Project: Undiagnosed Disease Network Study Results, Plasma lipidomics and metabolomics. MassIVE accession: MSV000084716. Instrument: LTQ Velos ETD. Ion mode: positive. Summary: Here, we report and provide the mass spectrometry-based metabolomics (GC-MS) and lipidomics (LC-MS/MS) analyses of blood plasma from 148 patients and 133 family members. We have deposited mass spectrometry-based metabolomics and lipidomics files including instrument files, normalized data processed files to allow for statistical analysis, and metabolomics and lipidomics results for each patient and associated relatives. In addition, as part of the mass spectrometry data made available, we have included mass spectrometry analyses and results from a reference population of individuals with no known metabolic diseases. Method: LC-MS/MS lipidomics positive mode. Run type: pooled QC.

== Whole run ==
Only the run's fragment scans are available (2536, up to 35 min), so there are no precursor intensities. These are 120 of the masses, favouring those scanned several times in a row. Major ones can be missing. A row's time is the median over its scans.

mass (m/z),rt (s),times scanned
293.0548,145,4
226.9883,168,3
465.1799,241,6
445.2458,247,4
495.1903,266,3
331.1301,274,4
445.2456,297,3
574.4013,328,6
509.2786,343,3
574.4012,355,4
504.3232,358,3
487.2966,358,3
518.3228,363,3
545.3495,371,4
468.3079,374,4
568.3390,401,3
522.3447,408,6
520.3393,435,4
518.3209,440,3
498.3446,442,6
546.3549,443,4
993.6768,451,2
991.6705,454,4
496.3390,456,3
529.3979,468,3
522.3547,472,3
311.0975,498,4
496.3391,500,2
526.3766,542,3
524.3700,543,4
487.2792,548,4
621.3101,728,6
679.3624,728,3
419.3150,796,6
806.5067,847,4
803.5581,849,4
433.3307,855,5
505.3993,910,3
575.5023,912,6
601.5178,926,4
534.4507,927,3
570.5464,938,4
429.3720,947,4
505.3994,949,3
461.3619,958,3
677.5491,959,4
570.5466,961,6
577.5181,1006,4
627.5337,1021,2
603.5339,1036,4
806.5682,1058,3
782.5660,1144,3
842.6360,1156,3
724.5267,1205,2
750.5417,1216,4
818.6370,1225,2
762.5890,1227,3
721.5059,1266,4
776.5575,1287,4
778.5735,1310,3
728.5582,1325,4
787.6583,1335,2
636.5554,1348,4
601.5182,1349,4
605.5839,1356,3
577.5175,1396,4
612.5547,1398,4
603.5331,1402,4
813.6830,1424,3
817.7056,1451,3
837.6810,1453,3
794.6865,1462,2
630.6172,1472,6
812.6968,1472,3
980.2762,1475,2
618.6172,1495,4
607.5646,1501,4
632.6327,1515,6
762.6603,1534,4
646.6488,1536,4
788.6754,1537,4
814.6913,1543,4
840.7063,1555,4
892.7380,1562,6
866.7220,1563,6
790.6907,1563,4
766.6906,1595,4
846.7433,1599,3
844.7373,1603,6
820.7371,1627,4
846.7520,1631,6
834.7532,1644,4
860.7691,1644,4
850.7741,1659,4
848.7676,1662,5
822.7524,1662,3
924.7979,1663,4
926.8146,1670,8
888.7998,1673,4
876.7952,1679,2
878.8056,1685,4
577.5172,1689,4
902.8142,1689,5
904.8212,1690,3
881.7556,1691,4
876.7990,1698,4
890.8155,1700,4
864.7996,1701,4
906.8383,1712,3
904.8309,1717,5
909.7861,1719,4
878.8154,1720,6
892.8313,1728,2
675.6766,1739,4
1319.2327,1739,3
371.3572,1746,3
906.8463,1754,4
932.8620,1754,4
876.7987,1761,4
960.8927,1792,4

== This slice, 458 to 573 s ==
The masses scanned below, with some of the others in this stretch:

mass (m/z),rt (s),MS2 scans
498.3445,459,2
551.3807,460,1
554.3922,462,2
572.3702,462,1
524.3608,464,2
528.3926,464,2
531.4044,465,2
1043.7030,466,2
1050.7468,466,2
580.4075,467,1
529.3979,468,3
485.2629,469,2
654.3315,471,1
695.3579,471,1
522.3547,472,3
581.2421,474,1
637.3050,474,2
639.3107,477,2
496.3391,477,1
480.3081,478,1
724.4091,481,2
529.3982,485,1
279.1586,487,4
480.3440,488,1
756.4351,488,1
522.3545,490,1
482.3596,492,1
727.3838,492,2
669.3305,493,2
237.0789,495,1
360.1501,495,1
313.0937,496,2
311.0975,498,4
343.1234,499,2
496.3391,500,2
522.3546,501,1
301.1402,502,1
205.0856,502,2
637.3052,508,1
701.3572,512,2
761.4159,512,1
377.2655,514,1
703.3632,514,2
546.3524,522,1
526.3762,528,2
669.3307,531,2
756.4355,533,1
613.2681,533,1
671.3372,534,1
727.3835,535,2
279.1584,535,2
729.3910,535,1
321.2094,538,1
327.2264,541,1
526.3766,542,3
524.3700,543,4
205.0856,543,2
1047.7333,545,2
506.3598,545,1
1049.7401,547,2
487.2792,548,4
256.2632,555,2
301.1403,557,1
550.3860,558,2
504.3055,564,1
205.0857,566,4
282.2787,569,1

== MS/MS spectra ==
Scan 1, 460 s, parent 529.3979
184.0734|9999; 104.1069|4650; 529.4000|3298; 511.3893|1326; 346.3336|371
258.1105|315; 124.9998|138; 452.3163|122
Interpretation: Neutral losses: H2O to 511.3893. Tentative formulas, best first: C32H53N2O4+, score 0.77. Top candidate: [M+H]+ of C32H52N2O4. Under C32H53N2O4+: peaks explained: 511.3893 C32H51N2O3+, 104.1069 C5H14NO+.

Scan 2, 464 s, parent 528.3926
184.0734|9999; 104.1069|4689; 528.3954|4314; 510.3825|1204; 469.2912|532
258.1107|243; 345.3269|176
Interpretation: Neutral losses: H2O to 510.3825. Fragments with one fitting formula: 104.1069 C5H14NO+.

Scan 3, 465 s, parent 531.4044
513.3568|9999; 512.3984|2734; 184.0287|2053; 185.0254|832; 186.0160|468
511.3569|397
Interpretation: Tentative composition C33H55O5+. This scan alone may not settle the call. Much of the strong signal is not assigned to this ion.

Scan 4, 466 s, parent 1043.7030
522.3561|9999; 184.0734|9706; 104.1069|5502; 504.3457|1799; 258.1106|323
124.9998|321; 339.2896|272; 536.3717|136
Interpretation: Fragments: 184.0734 C5H15NO4P+, 104.1069 C5H14NO+. Ion formula C52H105N2O14P2+; adduct and structure open.

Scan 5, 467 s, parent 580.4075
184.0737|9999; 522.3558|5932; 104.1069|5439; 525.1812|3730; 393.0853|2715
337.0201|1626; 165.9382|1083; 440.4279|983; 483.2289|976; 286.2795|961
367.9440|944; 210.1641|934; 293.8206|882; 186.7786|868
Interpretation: Tentative composition C28H59N3O7P+. This scan alone may not settle the call.

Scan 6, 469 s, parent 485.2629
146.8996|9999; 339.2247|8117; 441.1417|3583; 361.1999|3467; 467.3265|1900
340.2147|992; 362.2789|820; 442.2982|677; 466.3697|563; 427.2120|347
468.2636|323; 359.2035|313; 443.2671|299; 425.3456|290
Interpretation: Ion formula C23H43NaO7P+; adduct and structure open. This scan alone may not settle the call.

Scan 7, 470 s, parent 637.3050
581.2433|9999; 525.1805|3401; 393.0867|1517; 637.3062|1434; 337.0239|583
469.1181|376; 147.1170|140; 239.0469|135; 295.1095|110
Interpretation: Neutral losses: C4H8 to 581.2433. Tentative composition C33H51O8P2+. Another ion of the same compound would help confirm this.

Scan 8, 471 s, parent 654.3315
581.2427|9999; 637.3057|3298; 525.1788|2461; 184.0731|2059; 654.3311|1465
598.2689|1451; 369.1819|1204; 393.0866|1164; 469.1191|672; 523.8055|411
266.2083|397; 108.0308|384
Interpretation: Neutral losses: NH3 to 637.3057, C4H8 to 598.2689. Fragments: 637.3057 C33H51O8P2+, 581.2427 C29H43O8P2+, 525.1788 C25H35O8P2+, 184.0731 C5H15NO4P+. Tentative composition C33H54NO8P2+.

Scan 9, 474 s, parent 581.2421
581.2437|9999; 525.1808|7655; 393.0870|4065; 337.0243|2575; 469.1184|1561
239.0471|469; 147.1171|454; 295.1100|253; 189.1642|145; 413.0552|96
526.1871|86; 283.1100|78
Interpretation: Neutral losses: C4H8 to 525.1808. Fragments with one fitting formula: 147.1171 C11H15+. Tentative formulas, best first: C29H43O8P2+, score 0.18.

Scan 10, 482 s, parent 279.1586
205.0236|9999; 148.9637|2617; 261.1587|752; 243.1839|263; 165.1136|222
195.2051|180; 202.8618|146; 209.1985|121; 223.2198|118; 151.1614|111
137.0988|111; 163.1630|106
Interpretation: Ion formula C16H23O4+; adduct and structure open. This scan alone may not settle the call. Much of the strong signal is not assigned to this ion.

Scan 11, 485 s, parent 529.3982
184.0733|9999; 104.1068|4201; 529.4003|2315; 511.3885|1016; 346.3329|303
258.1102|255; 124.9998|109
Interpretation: Neutral losses: H2O to 511.3885. Fragments with one fitting formula: 104.1068 C5H14NO+. Tentative formulas, best first: C25H58N2O7P+, score 0.22.

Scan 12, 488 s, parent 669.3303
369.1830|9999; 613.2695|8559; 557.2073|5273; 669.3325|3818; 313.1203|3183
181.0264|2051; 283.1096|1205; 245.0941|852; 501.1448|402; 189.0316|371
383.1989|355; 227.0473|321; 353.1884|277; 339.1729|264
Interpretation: Neutral losses: C4H8 to 613.2695. Tentative formulas, best first: C34H55O9P2+, score 0.17.

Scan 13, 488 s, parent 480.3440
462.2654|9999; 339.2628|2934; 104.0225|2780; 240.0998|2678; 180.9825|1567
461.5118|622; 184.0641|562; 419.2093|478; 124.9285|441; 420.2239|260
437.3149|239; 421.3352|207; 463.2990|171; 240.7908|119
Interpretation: Tentative composition C24H51NO6P+. This scan alone may not settle the call.

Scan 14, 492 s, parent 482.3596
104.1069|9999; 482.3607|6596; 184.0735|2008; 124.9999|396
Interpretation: Peaks explained: 184.0735 C5H15NO4P+, 104.1069 C5H14NO+. Probably LPC O-16:0, C24H52NO6P, as [M+H]+.

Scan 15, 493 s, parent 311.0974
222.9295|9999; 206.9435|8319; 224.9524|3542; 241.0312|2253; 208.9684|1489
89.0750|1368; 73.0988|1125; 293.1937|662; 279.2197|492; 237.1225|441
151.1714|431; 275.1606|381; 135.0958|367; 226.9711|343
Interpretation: Reads as siloxane background ion. This scan alone may not settle the call.

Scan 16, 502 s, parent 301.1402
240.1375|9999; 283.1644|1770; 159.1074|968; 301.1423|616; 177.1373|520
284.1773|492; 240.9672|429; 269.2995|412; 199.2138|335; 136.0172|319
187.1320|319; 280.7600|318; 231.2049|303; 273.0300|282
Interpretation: Ion formula C16H22NaO4+; adduct and structure open. Another ion of the same compound would help confirm this.

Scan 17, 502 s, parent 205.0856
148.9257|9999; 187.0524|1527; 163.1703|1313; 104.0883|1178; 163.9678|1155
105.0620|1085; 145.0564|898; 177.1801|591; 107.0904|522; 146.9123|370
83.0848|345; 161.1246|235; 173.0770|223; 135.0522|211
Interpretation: Tentative composition C12H13O3+. This scan alone may not settle the call. Much of the strong signal is not assigned to this ion.

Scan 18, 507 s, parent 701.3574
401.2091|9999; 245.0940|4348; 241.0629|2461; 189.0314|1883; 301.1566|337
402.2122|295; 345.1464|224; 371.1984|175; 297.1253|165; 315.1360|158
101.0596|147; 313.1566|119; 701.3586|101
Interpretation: Fragment formulas: 401.2091 C20H34O6P+, 245.0940 C11H18O4P+, 241.0629 C11H14O4P+. Tentative composition C35H59O10P2+.

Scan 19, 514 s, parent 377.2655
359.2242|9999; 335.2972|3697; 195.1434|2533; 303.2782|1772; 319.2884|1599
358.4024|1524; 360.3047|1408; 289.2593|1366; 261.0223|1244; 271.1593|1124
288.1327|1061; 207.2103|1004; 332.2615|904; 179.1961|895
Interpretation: Tentative composition C21H38NaO4+. Another ion of the same compound would help confirm this. Much of the strong signal is not assigned to this ion.

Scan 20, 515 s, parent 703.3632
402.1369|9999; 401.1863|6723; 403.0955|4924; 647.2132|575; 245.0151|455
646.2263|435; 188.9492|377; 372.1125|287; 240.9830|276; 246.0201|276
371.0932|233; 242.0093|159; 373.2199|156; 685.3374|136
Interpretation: Tentative composition C35H59O10P2+. The selected precursor is its M+2 isotope peak.

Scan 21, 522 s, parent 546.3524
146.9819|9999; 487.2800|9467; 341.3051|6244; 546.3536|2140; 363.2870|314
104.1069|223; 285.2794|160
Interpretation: Neutral losses: C3H9N to 487.2800. Peaks explained: 487.2800 C23H45NaO7P+, 146.9819 C2H5NaO4P+. Probably LPC 18:0, C26H54NO7P, as [M+Na]+.

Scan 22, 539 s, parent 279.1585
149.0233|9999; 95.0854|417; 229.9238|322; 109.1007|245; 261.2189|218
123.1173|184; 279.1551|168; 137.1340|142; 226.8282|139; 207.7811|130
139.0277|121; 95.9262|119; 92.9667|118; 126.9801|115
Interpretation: Ion C16H23O4+, likely [M+H]+ of C16H22O4; structure open. Class: Benzene and substituted derivatives. This scan alone may not settle the call.
Chance of each structure for C16H22O4 [M+H]+: Dibutyl phthalate, CCCCOC(=O)c1ccccc1C(=O)OCCCC, p=0.25; Diisobutyl phthalate, CC(C)COC(=O)c1ccccc1C(=O)OCC(C)C, p=0.05; Octyl hydrogen phthalate, CCCCCCCCOC(=O)c1ccccc1C(=O)O, p=0.04; other, p=0.66

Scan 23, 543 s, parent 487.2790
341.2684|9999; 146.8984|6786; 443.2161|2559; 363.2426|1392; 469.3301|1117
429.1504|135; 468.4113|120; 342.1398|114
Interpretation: Ion C23H45NaO7P+, likely [M+Na]+ of C23H45O7P; structure open. This scan alone may not settle the call.
Chance of each structure for C23H45O7P [M+Na]+: CCCCCCCCCCCCCCCCCC(=O)OCC(O)COP1(=O)OCCO1 (in silico), p=0.15; other, p=0.85

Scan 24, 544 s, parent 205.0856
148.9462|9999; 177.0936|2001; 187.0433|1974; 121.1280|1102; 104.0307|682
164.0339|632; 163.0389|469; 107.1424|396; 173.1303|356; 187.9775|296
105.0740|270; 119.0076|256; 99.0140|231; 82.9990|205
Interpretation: Ion formula C12H13O3+; adduct and structure open. This scan alone may not settle the call. Much of the strong signal is not assigned to this ion.

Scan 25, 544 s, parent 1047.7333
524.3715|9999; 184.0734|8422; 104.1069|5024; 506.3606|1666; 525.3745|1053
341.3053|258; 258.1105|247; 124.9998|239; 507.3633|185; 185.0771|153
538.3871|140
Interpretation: Fragments: 506.3606 C26H53NO6P+, 184.0734 C5H15NO4P+, 104.1069 C5H14NO+. Ion formula C52H109N2O14P2+; adduct and structure open.

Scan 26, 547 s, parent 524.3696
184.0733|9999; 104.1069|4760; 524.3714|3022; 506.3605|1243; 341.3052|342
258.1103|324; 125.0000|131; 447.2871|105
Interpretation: Peaks explained: 506.3605 C26H53NO6P+, 184.0733 C5H15NO4P+, 104.1069 C5H14NO+. [M+H]+ of LPC 18:0, C26H54NO7P (rule-based lipid annotation). Branching and the place of the chain on the backbone are not determined.

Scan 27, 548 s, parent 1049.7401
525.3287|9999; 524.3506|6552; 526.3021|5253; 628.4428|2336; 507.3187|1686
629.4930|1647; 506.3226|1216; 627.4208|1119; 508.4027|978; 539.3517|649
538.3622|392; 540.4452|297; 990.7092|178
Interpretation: Tentative composition C52H109N2O14P2+. The selected precursor is its M+2 isotope peak.

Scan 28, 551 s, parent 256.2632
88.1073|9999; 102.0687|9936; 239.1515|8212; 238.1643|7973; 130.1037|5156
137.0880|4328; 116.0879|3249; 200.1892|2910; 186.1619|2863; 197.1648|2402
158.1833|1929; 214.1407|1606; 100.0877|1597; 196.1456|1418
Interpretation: Tentative composition C16H34NO+. Much of the strong signal is not assigned to this ion.

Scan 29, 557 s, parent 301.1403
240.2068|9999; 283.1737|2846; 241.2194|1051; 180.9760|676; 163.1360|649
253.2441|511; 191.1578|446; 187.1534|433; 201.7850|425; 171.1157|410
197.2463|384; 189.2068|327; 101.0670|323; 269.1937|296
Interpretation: Ion formula C16H22NaO4+; adduct and structure open. Another ion of the same compound would help confirm this. Much of the strong signal is not assigned to this ion.

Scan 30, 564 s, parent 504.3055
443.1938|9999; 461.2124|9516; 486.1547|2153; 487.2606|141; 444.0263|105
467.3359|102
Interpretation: Ion formula C23H48NNaO7P+; adduct and structure open. This scan alone may not settle the call. Much of the strong signal is not assigned to this ion.

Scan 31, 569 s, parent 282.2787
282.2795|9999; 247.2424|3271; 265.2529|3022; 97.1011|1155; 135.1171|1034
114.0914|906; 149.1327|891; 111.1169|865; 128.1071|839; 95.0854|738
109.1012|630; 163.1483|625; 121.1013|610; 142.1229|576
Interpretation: Neutral losses: NH3 to 265.2529, H2O + NH3 to 247.2424. A weak lead: FA 18:1 amide, C18H35NO, [M+H]+.

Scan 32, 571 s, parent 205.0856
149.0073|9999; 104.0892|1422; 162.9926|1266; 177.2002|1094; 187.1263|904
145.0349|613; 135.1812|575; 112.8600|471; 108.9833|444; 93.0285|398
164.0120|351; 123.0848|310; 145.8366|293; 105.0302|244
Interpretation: Ion formula C12H13O3+; adduct and structure open. This scan alone may not settle the call. Much of the strong signal is not assigned to this ion.

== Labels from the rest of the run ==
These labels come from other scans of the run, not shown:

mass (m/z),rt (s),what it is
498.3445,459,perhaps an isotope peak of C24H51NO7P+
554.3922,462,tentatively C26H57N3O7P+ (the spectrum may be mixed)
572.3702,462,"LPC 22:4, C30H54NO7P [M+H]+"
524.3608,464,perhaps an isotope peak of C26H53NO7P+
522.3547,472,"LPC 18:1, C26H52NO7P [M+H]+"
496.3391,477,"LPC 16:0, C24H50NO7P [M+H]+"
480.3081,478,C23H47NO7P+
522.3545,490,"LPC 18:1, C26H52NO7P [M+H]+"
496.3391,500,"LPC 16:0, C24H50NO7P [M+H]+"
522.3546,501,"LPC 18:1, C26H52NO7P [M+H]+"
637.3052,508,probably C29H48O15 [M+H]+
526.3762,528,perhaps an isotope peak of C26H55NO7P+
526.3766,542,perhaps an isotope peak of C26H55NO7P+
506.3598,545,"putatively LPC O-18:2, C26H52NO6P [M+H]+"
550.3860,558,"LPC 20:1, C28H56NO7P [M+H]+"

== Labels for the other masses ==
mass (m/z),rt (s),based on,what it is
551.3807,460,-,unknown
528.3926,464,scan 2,unknown
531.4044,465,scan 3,tentatively C33H55O5+ (the spectrum may be mixed)
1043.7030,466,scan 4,C52H105N2O14P2+
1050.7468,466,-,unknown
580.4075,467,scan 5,tentatively C28H59N3O7P+
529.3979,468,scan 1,unknown
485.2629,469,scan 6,probably C23H43NaO7P+
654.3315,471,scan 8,tentatively C33H54NO8P2+
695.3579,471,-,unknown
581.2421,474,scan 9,unknown
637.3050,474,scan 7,tentatively C33H51O8P2+
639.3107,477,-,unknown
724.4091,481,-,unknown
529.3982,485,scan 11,unknown
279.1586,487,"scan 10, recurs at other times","probably C16H23O4+ (the spectrum may be mixed) (perhaps background, or a peak's tail)"
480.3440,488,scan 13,tentatively C24H51NO6P+
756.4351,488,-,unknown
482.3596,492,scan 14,"likely LPC O-16:0, C24H52NO6P [M+H]+"
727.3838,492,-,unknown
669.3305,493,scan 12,unknown
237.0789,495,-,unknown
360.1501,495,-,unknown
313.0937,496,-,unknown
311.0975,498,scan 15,probably a siloxane background ion
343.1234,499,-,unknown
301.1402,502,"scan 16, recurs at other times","probably C16H22NaO4+ (perhaps background, or a peak's tail)"
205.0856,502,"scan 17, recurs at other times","tentatively C12H13O3+ (the spectrum may be mixed) (perhaps background, or a peak's tail)"
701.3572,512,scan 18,tentatively C35H59O10P2+
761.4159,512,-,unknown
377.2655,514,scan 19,tentatively C21H38NaO4+ (the spectrum may be mixed)
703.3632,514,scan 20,perhaps an isotope peak of C35H59O10P2+
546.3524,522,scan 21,"likely LPC 18:0, C26H54NO7P [M+Na]+"
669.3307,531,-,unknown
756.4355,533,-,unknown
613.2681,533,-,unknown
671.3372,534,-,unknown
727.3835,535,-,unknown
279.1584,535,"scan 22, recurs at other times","probably C16H22O4 [M+H]+ (perhaps background, or a peak's tail)"
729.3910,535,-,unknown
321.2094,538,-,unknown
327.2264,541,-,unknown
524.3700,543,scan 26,"LPC 18:0, C26H54NO7P [M+H]+"
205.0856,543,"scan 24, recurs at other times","probably C12H13O3+ (the spectrum may be mixed) (perhaps background, or a peak's tail)"
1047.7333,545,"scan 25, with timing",probably [2M+H]+ of the molecule that gives 524.3700 (LPC 18:0)
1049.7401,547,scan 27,perhaps an isotope peak of C52H109N2O14P2+
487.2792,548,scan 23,probably C23H45O7P [M+Na]+
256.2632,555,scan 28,tentatively C16H34NO+ (the spectrum may be mixed)
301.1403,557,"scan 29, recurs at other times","probably C16H22NaO4+ (the spectrum may be mixed) (perhaps background, or a peak's tail)"
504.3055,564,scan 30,probably C23H48NNaO7P+ (the spectrum may be mixed)
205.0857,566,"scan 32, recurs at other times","probably C12H13O3+ (the spectrum may be mixed) (perhaps background, or a peak's tail)"
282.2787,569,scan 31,"tentatively FA 18:1 amide, C18H35NO [M+H]+, usually a lab contaminant"

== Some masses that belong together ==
- At 543 s, 2 masses probably come from one molecule, LPC 18:0 (C26H54NO7P): 524.3700 [M+H]+ and 1047.7333 [2M+H]+.